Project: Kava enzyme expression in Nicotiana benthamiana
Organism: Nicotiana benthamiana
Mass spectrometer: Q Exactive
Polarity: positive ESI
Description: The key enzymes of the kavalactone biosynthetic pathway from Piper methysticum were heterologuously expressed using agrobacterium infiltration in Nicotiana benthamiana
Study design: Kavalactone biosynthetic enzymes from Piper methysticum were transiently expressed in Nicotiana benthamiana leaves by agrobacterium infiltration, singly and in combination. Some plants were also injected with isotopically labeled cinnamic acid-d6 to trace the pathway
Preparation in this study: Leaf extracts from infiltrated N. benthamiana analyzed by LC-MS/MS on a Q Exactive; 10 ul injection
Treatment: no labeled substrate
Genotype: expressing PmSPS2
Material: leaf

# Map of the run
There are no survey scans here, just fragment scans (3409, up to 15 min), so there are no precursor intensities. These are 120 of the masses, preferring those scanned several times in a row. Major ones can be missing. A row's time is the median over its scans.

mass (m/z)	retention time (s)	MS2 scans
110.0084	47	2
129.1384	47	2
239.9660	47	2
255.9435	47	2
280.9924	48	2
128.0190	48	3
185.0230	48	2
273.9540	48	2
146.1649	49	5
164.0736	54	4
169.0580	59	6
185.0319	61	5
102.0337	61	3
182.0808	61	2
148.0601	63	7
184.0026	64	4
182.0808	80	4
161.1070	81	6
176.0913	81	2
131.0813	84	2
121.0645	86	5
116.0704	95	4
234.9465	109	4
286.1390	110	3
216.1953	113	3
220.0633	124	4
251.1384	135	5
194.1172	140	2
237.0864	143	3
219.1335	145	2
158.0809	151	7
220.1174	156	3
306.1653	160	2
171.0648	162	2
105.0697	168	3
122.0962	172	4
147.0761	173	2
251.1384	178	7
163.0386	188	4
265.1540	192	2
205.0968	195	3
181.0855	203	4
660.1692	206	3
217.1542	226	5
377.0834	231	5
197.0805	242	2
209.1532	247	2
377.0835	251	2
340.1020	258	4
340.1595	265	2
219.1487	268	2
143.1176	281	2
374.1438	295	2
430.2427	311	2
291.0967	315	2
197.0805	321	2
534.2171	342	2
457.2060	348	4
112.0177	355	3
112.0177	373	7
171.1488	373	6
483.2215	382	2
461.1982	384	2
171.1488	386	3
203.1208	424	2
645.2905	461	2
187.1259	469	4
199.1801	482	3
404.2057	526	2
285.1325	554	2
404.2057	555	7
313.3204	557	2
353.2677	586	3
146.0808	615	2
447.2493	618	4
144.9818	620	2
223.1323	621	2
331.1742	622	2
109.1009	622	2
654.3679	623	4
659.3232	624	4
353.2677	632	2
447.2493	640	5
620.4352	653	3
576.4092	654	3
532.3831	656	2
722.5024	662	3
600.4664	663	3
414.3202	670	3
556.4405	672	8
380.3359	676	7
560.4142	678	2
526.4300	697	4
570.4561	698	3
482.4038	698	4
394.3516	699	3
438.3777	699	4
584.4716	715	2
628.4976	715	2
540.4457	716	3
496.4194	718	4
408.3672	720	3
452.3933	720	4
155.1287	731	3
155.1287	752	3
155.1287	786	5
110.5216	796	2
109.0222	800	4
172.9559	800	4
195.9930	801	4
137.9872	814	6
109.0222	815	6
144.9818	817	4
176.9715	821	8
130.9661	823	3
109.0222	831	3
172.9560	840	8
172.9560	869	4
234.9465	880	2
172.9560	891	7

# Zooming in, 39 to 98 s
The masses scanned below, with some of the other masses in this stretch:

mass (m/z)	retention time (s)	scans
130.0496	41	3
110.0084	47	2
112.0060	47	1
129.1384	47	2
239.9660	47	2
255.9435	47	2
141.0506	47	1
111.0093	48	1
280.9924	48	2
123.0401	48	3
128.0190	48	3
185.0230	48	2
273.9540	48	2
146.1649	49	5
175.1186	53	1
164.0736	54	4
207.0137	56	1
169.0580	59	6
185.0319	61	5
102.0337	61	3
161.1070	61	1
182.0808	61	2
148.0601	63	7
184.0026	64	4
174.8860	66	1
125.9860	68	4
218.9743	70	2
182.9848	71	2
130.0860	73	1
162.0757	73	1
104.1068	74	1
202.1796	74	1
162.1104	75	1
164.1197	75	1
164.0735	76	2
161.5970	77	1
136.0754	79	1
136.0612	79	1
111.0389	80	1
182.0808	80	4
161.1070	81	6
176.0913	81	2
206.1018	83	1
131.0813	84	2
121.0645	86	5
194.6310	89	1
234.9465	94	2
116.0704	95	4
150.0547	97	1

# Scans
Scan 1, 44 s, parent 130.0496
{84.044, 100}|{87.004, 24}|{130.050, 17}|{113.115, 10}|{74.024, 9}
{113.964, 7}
Precursor loses CH2O2 to 84.044. C5H8NO3+; most likely C5H7NO3 as [M+H]+. No structure assigned.
Candidates, with the chance of each:
Pyroglutamic acid, O=C1CCC(C(=O)O)N1 as [M+H]+ (46%)
glutamic acid, NC(CCC(=O)O)C(=O)O as [M+H-H2O]+ (10%)
4-hydroxy-2,3-dihydro-1H-pyrrole-2-carboxylic acid, O=C(O)C1CC(O)=CN1 as [M+H]+ (6%)
something else (38%)

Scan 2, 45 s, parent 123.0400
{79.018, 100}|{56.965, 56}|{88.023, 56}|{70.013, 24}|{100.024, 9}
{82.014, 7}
Likely magnesium adduct ion: MgC4H7N2O+.

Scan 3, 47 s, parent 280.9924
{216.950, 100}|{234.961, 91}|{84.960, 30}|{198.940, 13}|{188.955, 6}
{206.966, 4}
Reads as inorganic or metal-containing ion.

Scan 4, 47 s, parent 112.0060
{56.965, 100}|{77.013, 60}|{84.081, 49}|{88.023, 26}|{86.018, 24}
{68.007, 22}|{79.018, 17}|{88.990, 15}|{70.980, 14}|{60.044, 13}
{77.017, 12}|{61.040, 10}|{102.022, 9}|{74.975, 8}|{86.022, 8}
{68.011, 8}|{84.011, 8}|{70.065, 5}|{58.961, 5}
No formula scored well. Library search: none.

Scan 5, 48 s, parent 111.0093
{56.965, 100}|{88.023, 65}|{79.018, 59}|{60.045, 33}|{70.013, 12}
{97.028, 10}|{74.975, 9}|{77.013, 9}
Low-mass fragments fit 79.018 C5H3O+, 60.045 C2H6NO+. No formula scored well. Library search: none.

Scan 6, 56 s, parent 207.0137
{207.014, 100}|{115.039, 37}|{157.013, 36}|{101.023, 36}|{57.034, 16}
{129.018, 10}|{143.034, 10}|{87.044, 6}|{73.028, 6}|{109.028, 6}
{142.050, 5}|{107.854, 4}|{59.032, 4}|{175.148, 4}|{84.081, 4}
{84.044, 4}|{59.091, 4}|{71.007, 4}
The ion is C5H9KN2NaO3+. Another ion of the same compound would help confirm this.

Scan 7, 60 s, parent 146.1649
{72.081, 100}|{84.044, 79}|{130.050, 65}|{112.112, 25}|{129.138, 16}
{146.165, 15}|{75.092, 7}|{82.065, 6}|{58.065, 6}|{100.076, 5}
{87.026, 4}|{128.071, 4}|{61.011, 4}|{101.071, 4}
Precursor loses NH3 to 129.138. [M+H]+ of C7H19N3; best candidate, uncertain: spermidine, NCCCCNCCCN. Much of the strong signal is not assigned to this ion.

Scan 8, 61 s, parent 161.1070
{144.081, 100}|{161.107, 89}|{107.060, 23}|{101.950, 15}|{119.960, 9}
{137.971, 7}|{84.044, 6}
Precursor loses NH3 to 144.081. [M+H]+ of C10H12N2, probably Anatabine, C1=CCC(c2cccnc2)NC1.
Candidates for C10H12N2 [M+H]+, with the chance of each:
Anatabine, C1=CCC(c2cccnc2)NC1 (88%)
something else (12%)

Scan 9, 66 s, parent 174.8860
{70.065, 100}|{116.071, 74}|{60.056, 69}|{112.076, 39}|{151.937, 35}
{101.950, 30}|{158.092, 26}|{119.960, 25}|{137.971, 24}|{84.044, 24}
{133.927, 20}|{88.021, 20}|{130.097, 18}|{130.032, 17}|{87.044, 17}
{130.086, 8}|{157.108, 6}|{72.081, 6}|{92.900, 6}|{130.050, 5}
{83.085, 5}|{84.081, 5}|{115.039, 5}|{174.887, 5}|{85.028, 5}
No formula scored well. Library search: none.

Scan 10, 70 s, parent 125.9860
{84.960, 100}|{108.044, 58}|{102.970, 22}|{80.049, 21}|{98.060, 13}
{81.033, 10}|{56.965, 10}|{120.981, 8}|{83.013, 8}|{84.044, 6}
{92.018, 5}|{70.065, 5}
No formula scored well. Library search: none.

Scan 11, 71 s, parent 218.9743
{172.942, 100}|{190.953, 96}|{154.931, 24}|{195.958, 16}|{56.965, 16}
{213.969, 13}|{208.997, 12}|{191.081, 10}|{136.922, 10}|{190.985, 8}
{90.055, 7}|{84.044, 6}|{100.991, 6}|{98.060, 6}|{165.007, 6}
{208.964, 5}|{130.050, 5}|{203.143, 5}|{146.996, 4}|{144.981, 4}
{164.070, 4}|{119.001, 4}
Reads as inorganic or metal-containing ion.

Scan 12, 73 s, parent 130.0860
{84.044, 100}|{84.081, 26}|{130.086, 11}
Precursor loses CH2O2 to 84.081, C2H6O to 84.044. [M+H]+ of C6H11NO2; best candidate, uncertain: Pipecolic acid, O=C(O)C1CCCCN1.
Candidates for C6H11NO2 [M+H]+, with the chance of each:
Pipecolic acid, O=C(O)C1CCCCN1 (68%)
something else (32%)

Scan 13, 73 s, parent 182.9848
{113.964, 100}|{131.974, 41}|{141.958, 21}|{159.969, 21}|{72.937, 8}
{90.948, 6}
Reads as inorganic or metal-containing ion.

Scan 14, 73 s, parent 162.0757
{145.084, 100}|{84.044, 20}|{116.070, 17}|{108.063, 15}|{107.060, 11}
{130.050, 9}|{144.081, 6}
Precursor loses CH2O2 to 116.070. C6H12NO4+; most likely C6H11NO4 as [M+H]+. No structure assigned. Much of the strong signal is not assigned to this ion.

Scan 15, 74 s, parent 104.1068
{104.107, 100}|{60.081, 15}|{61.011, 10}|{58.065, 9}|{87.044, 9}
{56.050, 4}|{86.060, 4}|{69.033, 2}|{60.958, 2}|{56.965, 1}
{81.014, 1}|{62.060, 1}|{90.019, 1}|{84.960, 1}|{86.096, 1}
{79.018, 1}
Precursor loses C2H6O to 58.065. [M]+ of C5H14NO, probably Choline, C[N+](C)(C)CCO.
Candidates for C5H14NO [M]+, with the chance of each:
Choline, C[N+](C)(C)CCO (80%)
something else (20%)

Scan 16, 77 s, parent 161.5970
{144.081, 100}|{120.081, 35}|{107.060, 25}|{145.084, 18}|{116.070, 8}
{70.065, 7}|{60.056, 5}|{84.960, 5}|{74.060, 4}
No formula scored well. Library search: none.

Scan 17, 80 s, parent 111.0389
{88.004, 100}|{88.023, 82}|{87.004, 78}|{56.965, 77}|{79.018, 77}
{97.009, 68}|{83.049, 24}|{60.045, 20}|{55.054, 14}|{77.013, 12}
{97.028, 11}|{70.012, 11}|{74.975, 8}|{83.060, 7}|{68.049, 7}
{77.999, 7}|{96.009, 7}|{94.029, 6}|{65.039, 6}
Low-mass fragments fit 60.045 C2H6NO+. No formula scored well. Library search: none.

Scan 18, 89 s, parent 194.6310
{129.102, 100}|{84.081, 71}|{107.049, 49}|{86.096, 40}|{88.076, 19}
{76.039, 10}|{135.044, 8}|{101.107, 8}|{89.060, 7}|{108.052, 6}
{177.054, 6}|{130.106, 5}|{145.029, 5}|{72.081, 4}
No formula scored well. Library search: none.

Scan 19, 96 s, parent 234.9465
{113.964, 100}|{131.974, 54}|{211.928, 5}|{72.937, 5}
Reads as inorganic or metal-containing ion.

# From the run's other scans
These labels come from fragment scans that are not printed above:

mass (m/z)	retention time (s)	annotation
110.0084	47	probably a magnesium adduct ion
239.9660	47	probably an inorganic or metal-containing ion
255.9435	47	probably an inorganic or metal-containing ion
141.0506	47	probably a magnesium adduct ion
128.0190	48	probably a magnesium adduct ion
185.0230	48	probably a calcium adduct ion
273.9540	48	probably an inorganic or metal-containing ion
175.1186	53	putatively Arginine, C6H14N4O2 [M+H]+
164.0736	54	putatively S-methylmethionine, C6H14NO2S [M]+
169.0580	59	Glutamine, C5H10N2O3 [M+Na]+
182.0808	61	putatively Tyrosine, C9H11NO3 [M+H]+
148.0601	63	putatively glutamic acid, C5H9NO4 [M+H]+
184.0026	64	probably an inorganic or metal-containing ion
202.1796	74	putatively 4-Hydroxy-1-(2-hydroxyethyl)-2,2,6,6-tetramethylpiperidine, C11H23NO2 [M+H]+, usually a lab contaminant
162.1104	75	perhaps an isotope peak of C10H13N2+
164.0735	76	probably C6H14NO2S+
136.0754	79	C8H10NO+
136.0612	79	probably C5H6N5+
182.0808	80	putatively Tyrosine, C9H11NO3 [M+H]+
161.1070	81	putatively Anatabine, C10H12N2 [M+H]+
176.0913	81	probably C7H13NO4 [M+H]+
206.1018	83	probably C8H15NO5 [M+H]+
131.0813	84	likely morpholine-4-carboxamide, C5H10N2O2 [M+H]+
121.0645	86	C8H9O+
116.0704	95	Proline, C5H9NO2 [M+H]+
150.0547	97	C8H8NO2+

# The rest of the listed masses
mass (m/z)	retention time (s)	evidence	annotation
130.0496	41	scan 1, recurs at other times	probably C5H7NO3 [M+H]+ (perhaps background, or a peak's tail)
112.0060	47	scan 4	unknown
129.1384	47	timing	probably [M+H-NH3]+ of the molecule that gives 146.1649 (tentatively spermidine)
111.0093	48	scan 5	unknown
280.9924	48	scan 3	probably an inorganic or metal-containing ion
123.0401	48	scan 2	probably a magnesium adduct ion
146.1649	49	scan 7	tentatively spermidine, C7H19N3 [M+H]+ (the spectrum may be mixed)
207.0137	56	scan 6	probably C5H9KN2NaO3+
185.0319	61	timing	probably [M+K]+ of the molecule that gives 169.0580 (Glutamine)
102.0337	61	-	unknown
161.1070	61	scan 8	likely Anatabine, C10H12N2 [M+H]+
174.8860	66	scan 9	unknown
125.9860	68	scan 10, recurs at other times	unknown (perhaps background, or a peak's tail)
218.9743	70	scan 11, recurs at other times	probably an inorganic or metal-containing ion (perhaps background, or a peak's tail)
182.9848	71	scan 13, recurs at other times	probably an inorganic or metal-containing ion (perhaps background, or a peak's tail)
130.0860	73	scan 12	tentatively Pipecolic acid, C6H11NO2 [M+H]+
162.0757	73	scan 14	probably C6H11NO4 [M+H]+ (the spectrum may be mixed)
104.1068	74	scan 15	likely Choline, C5H14NO [M]+
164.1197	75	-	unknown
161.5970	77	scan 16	unknown
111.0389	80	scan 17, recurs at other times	unknown (perhaps background, or a peak's tail)
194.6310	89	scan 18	unknown
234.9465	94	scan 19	probably an inorganic or metal-containing ion

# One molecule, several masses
- At 49 s, 2 masses probably come from one molecule, tentatively spermidine (C7H19N3): 146.1649 [M+H]+ and 129.1384 [M+H-NH3]+.
- At 59 s, 2 masses probably come from one molecule, Glutamine (C5H10N2O3): 169.0580 [M+Na]+ and 185.0319 [M+K]+.